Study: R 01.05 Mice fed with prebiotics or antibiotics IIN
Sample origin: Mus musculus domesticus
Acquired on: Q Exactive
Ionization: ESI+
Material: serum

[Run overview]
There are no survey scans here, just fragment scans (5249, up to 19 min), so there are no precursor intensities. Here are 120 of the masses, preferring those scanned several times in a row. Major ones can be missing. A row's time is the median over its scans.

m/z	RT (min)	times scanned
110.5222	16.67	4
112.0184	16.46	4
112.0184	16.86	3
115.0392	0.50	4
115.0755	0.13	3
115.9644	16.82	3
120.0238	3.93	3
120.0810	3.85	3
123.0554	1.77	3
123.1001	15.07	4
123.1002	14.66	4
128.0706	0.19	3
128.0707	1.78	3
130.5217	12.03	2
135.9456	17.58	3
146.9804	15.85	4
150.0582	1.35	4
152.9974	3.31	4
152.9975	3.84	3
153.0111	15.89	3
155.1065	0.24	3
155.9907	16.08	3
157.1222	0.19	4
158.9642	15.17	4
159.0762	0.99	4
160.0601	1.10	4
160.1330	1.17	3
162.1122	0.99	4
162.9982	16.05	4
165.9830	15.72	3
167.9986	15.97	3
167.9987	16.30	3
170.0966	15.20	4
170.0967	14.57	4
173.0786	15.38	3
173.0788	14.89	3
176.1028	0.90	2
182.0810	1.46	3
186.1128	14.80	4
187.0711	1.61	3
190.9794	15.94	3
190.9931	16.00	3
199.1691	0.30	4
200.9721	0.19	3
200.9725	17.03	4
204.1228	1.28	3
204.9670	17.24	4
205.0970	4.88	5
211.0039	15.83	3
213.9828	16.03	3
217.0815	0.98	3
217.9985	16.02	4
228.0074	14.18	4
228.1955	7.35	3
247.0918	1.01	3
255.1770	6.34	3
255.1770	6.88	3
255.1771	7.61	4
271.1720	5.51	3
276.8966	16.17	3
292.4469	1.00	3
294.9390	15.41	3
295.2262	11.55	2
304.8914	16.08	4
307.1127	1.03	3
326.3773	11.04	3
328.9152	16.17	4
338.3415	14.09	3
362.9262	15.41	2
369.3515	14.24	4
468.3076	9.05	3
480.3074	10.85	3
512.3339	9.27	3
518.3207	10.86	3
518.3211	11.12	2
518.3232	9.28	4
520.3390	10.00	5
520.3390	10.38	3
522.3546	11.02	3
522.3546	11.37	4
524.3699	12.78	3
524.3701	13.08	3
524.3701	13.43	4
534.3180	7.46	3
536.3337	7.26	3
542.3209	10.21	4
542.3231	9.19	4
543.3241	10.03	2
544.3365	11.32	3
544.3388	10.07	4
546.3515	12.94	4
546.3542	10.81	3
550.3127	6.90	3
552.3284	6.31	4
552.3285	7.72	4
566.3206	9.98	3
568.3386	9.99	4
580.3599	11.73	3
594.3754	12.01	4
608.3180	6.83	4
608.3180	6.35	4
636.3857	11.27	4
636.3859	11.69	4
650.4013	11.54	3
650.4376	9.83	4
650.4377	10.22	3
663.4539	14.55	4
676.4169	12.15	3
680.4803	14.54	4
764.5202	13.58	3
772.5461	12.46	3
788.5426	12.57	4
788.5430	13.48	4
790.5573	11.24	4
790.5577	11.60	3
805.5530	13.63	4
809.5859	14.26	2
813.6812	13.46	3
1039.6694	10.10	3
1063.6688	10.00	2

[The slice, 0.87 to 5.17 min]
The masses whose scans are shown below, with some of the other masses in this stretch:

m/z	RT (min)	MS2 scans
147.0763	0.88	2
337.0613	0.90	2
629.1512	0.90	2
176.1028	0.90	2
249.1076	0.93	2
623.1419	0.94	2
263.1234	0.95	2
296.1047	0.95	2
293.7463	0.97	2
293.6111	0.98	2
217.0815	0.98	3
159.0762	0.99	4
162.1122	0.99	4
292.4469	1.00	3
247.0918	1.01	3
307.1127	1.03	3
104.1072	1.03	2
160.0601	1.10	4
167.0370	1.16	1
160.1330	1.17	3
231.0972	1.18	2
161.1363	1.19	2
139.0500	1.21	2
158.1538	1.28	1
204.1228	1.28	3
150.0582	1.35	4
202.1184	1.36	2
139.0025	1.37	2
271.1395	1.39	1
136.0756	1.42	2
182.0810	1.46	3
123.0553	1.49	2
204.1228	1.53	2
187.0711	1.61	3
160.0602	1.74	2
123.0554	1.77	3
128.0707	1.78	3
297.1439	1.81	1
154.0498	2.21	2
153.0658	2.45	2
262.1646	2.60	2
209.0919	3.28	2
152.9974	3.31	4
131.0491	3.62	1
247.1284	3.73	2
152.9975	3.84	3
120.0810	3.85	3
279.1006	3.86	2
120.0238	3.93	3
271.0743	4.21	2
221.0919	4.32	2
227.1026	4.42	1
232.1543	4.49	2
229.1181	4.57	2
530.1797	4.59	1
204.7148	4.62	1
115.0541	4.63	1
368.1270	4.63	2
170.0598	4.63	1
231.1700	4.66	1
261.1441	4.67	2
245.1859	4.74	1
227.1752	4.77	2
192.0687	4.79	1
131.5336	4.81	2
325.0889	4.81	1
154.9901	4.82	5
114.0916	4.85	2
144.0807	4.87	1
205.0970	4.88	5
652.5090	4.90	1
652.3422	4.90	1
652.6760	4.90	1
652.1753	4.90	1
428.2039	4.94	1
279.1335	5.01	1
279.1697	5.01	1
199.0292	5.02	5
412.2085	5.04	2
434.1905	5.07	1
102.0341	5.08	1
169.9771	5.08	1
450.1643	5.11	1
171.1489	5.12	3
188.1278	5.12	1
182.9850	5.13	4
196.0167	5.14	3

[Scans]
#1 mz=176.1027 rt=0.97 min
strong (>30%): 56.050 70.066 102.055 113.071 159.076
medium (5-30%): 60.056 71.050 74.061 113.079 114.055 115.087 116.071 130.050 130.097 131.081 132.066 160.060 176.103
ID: Composition C6H14N3O3+; not identified further.
Annotated peaks: 176.103: C6H14N3O3+ (precursor); 159.076: C6H11N2O3+; 132.066: C5H10NO3+; 131.081: C5H11N2O2+; 130.097: C5H12N3O+; 130.050: C5H8NO3+; 116.071: C5H10NO2+; 115.087: C5H11N2O+; 114.055: C5H8NO2+; 113.071: C5H9N2O+; 102.055: C4H8NO2+; 74.061: C3H8NO+; 71.050: C4H7O+; 70.066: C4H8N+; 56.050: C3H6N+

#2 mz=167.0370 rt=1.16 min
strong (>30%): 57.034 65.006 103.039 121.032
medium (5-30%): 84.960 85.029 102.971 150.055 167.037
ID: C5H11O4S+; most likely C5H10O4S as [M+H]+. No structure assigned.
Structure candidates for C5H10O4S [M+H]+, most likely first: 0.26 2-hydroxy-4-methylsulfinylbutanoic acid, CS(=O)CCC(O)C(=O)O; 0.74 none of these
Annotated peaks: 167.037: C5H11O4S+ (precursor); 121.032: C4H9O2S+; 103.039: C4H7O3+; 85.029: C4H5O2+; 65.006: CH5OS+; 57.034: C3H5O+

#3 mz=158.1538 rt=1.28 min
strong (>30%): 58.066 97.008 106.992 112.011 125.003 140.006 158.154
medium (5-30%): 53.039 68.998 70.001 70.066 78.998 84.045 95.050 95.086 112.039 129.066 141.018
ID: Tentative composition C9H20NO+.

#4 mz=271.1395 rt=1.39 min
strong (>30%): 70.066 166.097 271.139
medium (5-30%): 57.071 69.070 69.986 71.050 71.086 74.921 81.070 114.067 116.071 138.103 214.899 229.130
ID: C11H19N4O4+; most likely C11H18N4O4 as [M+H]+. No structure assigned.
Structure candidates for C11H18N4O4 [M+H]+, most likely first: 0.16 CC(=O)NC(CCCN=C1NC(=O)C(C)N1)C(=O)O (in silico); 0.84 none of these
Annotated peaks: 271.139: C11H19N4O4+ (precursor); 229.130: C9H17N4O3+; 138.103: C7H12N3+; 116.071: C5H10NO2+; 114.067: C4H8N3O+; 81.070: C6H9+; 71.086: C5H11+; 71.050: C4H7O+; 70.066: C4H8N+; 69.070: C5H9+; 57.071: C4H9+

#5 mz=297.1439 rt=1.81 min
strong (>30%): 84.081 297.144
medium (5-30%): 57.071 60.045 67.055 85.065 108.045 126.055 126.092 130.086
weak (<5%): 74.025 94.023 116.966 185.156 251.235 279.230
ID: Composition C14H21N2O5+; not identified further. Class: Carboxylic acids and derivatives.
Structure candidates, most likely first: 0.10 CC(=O)NC(CCCC[n+]1ccc(CO)c(O)c1)C(=O)O as [M]+; 0.08 CC(=O)NC(CCCC[n+]1cc(O)cc(CO)c1)C(=O)O as [M]+; 0.07 CC(=O)NC(CCCC[n+]1cc([O-])ccc1CO)C(=O)O as [M]+; 0.75 none of these
Annotated peaks: 297.144: C14H21N2O5+ (precursor); 130.086: C6H12NO2+; 126.092: C7H12NO+; 126.055: C6H8NO2+; 108.045: C6H6NO+; 85.065: C5H9O+; 84.081: C5H10N+; 74.025: C2H4NO2+; 67.055: C5H7+; 60.045: C2H6NO+; 57.071: C4H9+

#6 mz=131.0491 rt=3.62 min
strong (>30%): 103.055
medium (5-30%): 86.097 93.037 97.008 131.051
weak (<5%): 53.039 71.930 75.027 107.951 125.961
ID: Level 2: Cinnamic acid | C9H8O2 | [M+H-H2O]+ | O=C(O)C=Cc1ccccc1.
Annotated peaks: 103.055: C8H7+

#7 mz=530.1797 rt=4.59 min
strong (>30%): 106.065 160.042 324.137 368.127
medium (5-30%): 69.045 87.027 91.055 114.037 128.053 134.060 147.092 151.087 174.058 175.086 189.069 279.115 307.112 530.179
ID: C22H32N3O10S+; most likely C22H31N3O10S as [M+H]+. No structure assigned.
Structure candidates for C22H31N3O10S [M+H]+, most likely first: 0.19 CC1(C)SC(C(NC(=O)C(N)c2ccccc2)C(=O)OC2OC(CO)C(O)C(O)C2O)NC1C(=O)O (in silico); 0.81 none of these
Annotated peaks: 530.179: C22H32N3O10S+ (precursor); 307.112: C15H19N2O3S+; 189.069: C7H13N2O2S+; 175.086: C10H11N2O+; 174.058: C7H12NO2S+; 160.042: C6H10NO2S+; 151.087: C8H11N2O+; 147.092: C9H11N2+; 134.060: C8H8NO+; 128.053: C6H10NS+; 114.037: C5H8NS+; 106.065: C7H8N+; 91.055: C7H7+; 87.027: C4H7S+; 69.045: C3H5N2+

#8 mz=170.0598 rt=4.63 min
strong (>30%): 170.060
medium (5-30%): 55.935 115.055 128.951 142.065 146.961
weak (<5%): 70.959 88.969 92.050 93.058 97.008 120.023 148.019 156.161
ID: Composition C11H8NO+; not identified further. May be an in-source fragment.
Annotated peaks: 170.060: C11H8NO+ (precursor); 142.065: C10H8N+; 115.055: C9H7+

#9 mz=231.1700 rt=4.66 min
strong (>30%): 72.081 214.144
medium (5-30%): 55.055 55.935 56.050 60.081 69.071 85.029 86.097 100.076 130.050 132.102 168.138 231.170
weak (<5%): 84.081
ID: C11H23N2O3+; most likely C11H22N2O3 as [M+H]+. No structure assigned.
Structure candidates for C11H22N2O3 [M+H]+, most likely first: 0.15 Valylleucine, CC(C)CC(NC(=O)C(N)C(C)C)C(=O)O; 0.09 ValylIsoleucine, CCC(C)C(NC(=O)C(N)C(C)C)C(=O)O; 0.76 none of these
Annotated peaks: 231.170: C11H23N2O3+ (precursor); 214.144: C11H20NO3+; 168.138: C10H18NO+; 132.102: C6H14NO2+; 130.050: C5H8NO3+; 100.076: C5H10NO+; 86.097: C5H12N+; 85.029: C4H5O2+; 84.081: C5H10N+; 72.081: C4H10N+; 69.071: C5H9+; 60.081: C3H10N+; 56.050: C3H6N+; 55.055: C4H7+

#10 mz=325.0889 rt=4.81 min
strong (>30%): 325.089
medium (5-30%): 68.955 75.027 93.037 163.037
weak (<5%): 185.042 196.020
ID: Tentative composition C13H18NaO8+.

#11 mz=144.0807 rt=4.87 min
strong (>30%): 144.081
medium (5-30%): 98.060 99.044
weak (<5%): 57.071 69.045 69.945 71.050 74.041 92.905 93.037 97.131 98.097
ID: Tentative composition C10H10N+. This scan alone may not settle the call.

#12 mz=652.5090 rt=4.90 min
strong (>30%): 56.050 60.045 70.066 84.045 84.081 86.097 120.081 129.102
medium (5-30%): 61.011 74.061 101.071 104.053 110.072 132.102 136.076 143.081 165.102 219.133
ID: Small ions: 143.081 C6H11N2O2+, 129.102 C6H13N2O+, 120.081 C8H10N+, 110.072 C5H8N3+, 101.071 C4H9N2O+, 86.097 C5H12N+, 84.081 C5H10N+, 84.045 C4H6NO+, 74.061 C3H8NO+, 70.066 C4H8N+, 60.045 C2H6NO+, 56.050 C3H6N+.

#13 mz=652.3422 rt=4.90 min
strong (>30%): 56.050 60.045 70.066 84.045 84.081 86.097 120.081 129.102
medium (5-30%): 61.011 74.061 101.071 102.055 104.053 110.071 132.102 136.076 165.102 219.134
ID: Small ions: 120.081 C8H10N+, 110.071 C5H8N3+, 102.055 C4H8NO2+, 101.071 C4H9N2O+, 86.097 C5H12N+, 84.081 C5H10N+, 84.045 C4H6NO+, 74.061 C3H8NO+, 70.066 C4H8N+, 60.045 C2H6NO+, 56.050 C3H6N+.

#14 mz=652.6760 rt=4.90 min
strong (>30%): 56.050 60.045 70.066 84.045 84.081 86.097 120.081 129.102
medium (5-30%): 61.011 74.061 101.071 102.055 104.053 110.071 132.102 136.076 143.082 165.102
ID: Formula candidates: C46H86N+, score 0.54. Small ions: 120.081 C8H10N+, 86.097 C5H12N+, 84.081 C5H10N+, 70.066 C4H8N+, 56.050 C3H6N+.

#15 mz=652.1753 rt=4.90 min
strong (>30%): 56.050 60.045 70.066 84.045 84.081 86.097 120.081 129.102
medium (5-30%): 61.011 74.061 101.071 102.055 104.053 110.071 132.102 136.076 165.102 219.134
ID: Small ions: 120.081 C8H10N+, 110.071 C5H8N3+, 102.055 C4H8NO2+, 101.071 C4H9N2O+, 86.097 C5H12N+, 84.081 C5H10N+, 84.045 C4H6NO+, 74.061 C3H8NO+, 70.066 C4H8N+, 60.045 C2H6NO+, 56.050 C3H6N+.

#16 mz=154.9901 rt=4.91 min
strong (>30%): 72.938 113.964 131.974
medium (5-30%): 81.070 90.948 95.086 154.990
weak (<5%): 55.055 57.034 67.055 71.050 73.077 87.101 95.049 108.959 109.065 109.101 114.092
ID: Reads as inorganic or metal-containing ion.

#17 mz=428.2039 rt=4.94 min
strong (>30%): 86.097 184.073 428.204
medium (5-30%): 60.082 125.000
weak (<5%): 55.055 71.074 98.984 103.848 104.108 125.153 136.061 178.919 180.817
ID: Likely the lipid LPC 9:1;O2 (C17H34NO9P, [M+H]+).
Annotated peaks: 428.204: C17H35NO9P+ (precursor); 184.073: C5H15NO4P+; 136.061: C4H10NO4+; 125.000: C2H6O4P+; 104.108: C5H14NO+; 86.097: C5H12N+; 60.082: C3H10N+

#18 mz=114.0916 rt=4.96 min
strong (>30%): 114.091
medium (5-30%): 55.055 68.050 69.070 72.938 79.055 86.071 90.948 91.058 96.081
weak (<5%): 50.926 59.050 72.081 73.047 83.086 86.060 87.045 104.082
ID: Tentatively Caprolactam, OC1=NCCCCC1 (C6H11NO, [M+H]+).
Structure candidates for C6H11NO [M+H]+, most likely first: 0.64 Caprolactam, OC1=NCCCCC1; 0.36 none of these
Annotated peaks: 114.091: C6H12NO+ (precursor); 96.081: C6H10N+; 86.060: C4H8NO+; 79.055: C6H7+; 72.081: C4H10N+; 69.070: C5H9+; 68.050: C4H6N+; 59.050: C3H7O+; 55.055: C4H7+

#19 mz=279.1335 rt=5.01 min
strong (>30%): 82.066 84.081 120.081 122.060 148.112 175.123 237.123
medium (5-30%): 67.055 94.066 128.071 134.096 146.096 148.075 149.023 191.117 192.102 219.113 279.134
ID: Tentative composition C14H19N2O4+.
Annotated peaks: 279.134: C14H19N2O4+ (precursor); 219.113: C12H15N2O2+; 192.102: C11H14NO2+; 175.123: C11H15N2+; 149.023: C8H5O3+; 148.112: C10H14N+; 148.075: C9H10NO+; 146.096: C10H12N+; 134.096: C9H12N+; 128.071: C6H10NO2+; 122.060: C7H8NO+; 120.081: C8H10N+; 94.066: C6H8N+; 84.081: C5H10N+; 82.066: C5H8N+; 67.055: C5H7+

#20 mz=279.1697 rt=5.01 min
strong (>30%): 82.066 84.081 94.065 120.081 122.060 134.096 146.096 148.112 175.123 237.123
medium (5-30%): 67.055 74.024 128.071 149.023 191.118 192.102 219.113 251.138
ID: C15H23N2O3+; most likely C15H22N2O3 as [M+H]+. No structure assigned. Class: Carboxylic acids and derivatives. This scan alone may not settle the call.
Annotated peaks: 219.113: C12H15N2O2+; 192.102: C11H14NO2+; 191.118: C11H15N2O+; 175.123: C11H15N2+; 149.023: C8H5O3+; 148.112: C10H14N+; 146.096: C10H12N+; 134.096: C9H12N+; 128.071: C6H10NO2+; 122.060: C7H8NO+; 120.081: C8H10N+; 94.065: C6H8N+; 84.081: C5H10N+; 82.066: C5H8N+; 74.024: C2H4NO2+; 67.055: C5H7+

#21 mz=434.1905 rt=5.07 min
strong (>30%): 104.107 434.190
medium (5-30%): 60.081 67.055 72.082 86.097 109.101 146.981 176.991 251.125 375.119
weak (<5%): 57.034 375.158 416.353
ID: A weak lead: LPC 9:1;O, C17H34NO8P, [M+Na]+.
Annotated peaks: 434.190: C17H34NNaO8P+ (precursor); 375.158: C17H28O7P+; 375.119: C14H25NaO8P+; 251.125: C12H20NaO4+; 146.981: C2H5NaO4P+; 109.101: C8H13+; 104.107: C5H14NO+; 86.097: C5H12N+; 72.082: C4H10N+; 67.055: C5H7+; 60.081: C3H10N+

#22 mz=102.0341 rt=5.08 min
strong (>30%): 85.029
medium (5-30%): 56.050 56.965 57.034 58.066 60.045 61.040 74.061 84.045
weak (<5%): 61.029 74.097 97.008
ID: Unassigned.

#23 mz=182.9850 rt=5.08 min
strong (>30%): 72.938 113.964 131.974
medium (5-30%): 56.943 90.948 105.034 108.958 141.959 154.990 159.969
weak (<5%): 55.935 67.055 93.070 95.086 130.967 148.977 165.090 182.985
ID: Reads as inorganic or metal-containing ion.

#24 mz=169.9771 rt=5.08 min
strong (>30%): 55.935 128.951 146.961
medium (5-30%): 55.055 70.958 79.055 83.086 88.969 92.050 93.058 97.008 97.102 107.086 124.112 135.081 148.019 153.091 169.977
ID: Reads as iron adduct ion (FeC4H6N2O2+).

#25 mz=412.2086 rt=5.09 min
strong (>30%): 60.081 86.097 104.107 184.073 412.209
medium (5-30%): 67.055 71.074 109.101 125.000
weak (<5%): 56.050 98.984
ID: Elutes with scan 21, and together they fit one molecule, C17H34NO8P, as [M+Na]+ there and [M+H]+ here. A weak lead: LPC 9:1;O, C17H34NO8P, [M+H]+.
Annotated peaks: 412.209: C17H35NO8P+ (precursor); 184.073: C5H15NO4P+; 125.000: C2H6O4P+; 109.101: C8H13+; 104.107: C5H14NO+; 86.097: C5H12N+; 67.055: C5H7+; 60.081: C3H10N+

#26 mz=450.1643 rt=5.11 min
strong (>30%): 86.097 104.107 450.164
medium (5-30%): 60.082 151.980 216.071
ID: Comes out with scan 21, and the two masses fit one molecule, C17H34NO8P, as [M+Na]+ there and [M+K]+ here. A weak lead: LPC 9:1;O, C17H34NO8P, [M+K]+. This ion alone may not settle the call.
Annotated peaks: 450.164: C17H34KNO8P+ (precursor); 104.107: C5H14NO+; 86.097: C5H12N+; 60.082: C3H10N+

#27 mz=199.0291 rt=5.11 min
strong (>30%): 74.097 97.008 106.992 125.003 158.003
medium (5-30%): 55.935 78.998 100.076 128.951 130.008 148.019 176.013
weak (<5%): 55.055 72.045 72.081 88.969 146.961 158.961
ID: No annotation.

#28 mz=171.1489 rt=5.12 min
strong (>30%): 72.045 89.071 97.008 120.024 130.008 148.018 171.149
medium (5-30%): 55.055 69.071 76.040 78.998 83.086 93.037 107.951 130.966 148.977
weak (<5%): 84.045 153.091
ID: C9H19N2O+; most likely C9H18N2O as [M+H]+. No structure assigned.

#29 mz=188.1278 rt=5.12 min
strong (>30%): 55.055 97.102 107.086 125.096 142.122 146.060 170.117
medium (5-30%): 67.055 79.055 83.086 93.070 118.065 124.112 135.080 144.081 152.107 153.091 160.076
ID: C9H18NO3+; most likely C9H17NO3 as [M+H]+. No structure assigned.
Annotated peaks: 170.117: C9H16NO2+; 153.091: C9H13O2+; 152.107: C9H14NO+; 142.122: C8H16NO+; 135.080: C9H11O+; 125.096: C8H13O+; 124.112: C8H14N+; 118.065: C8H8N+; 107.086: C8H11+; 97.102: C7H13+; 93.070: C7H9+; 83.086: C6H11+; 79.055: C6H7+; 67.055: C5H7+; 55.055: C4H7+

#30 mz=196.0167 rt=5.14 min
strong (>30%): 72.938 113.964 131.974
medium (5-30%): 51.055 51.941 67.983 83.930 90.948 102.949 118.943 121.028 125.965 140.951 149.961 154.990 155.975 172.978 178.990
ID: Reads as inorganic or metal-containing ion.

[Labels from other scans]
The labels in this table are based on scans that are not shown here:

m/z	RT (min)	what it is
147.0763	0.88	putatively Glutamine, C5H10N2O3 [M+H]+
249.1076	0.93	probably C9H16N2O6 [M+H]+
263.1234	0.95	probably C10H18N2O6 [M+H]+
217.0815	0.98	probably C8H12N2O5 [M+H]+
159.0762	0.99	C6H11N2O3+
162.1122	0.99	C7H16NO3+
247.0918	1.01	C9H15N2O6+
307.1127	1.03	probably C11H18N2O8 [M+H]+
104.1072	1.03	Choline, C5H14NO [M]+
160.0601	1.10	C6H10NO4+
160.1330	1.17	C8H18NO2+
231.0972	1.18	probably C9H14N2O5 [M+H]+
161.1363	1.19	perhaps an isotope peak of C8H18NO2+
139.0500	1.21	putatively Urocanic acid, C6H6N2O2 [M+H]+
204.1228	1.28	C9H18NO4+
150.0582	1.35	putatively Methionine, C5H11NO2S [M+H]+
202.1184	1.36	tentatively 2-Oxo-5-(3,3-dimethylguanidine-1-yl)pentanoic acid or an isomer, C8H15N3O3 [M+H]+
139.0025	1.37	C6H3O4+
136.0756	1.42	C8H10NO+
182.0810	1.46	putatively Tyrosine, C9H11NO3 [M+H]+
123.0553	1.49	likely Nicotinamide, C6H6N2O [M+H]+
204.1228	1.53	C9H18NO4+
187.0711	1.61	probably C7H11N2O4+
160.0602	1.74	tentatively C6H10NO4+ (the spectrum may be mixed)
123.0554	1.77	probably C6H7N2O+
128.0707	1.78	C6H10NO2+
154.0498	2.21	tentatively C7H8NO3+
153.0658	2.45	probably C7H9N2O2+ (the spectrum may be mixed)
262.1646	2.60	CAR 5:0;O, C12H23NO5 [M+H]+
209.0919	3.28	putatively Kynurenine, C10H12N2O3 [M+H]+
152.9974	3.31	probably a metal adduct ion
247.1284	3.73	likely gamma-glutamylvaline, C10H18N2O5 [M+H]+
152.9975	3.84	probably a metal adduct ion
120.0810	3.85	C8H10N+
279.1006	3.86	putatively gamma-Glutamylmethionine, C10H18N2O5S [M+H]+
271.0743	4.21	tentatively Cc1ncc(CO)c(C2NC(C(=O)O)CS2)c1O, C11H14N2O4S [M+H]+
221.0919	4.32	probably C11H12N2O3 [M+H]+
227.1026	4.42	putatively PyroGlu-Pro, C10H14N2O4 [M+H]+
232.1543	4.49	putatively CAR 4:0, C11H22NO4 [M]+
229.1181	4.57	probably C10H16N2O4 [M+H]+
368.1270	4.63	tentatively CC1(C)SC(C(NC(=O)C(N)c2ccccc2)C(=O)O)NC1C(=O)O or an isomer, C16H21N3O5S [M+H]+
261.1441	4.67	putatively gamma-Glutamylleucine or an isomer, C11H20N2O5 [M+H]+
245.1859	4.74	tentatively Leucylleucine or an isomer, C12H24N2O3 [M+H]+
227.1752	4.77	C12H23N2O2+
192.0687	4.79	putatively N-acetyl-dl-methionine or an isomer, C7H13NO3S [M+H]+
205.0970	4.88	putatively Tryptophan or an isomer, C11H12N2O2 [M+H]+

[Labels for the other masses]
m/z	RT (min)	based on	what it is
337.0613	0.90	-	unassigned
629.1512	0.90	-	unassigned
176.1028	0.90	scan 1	C6H14N3O3+
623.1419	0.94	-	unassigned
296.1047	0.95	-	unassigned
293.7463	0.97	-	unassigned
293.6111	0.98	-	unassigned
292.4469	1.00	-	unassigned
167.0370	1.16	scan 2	probably C5H10O4S [M+H]+
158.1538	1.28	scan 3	tentatively C9H20NO+
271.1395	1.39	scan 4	probably C11H18N4O4 [M+H]+
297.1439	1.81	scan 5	C14H21N2O5+
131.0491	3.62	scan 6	putatively Cinnamic acid, C9H8O2 [M+H-H2O]+
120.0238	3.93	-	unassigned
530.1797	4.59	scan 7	probably C22H31N3O10S [M+H]+
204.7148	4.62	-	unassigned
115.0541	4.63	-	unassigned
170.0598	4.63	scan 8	C11H8NO+
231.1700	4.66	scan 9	probably C11H22N2O3 [M+H]+
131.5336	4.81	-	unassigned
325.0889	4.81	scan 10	tentatively C13H18NaO8+
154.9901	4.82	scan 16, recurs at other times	probably an inorganic or metal-containing ion (perhaps background, or a peak's tail)
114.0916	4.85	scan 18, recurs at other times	tentatively Caprolactam, C6H11NO [M+H]+, usually a lab contaminant (perhaps background, or a peak's tail)
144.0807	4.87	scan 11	tentatively C10H10N+
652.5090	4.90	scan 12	unassigned
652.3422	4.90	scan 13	unassigned
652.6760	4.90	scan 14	unassigned
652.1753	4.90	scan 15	unassigned
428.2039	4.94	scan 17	likely LPC 9:1;O2, C17H34NO9P [M+H]+
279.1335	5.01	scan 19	tentatively C14H19N2O4+
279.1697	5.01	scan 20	probably C15H22N2O3 [M+H]+
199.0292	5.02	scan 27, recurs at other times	unassigned (perhaps background, or a peak's tail)
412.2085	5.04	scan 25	tentatively LPC 9:1;O, C17H34NO8P [M+H]+
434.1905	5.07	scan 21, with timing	probably [M+Na]+ of the molecule that gives 412.2085 (tentatively LPC 9:1;O)
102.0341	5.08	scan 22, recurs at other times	unassigned (perhaps background, or a peak's tail)
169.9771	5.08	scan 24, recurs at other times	probably an iron adduct ion (perhaps background, or a peak's tail)
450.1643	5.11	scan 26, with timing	probably [M+K]+ of the molecule that gives 412.2085 (tentatively LPC 9:1;O)
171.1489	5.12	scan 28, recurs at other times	probably C9H18N2O [M+H]+ (perhaps background, or a peak's tail)
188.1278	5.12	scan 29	probably C9H17NO3 [M+H]+
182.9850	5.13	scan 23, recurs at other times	probably an inorganic or metal-containing ion (perhaps background, or a peak's tail)
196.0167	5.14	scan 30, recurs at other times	probably an inorganic or metal-containing ion (perhaps background, or a peak's tail)

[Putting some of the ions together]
- At 5.04 min, 3 masses probably come from one molecule, tentatively LPC 9:1;O (C17H34NO8P): 412.2085 [M+H]+, 434.1905 [M+Na]+ and 450.1643 [M+K]+.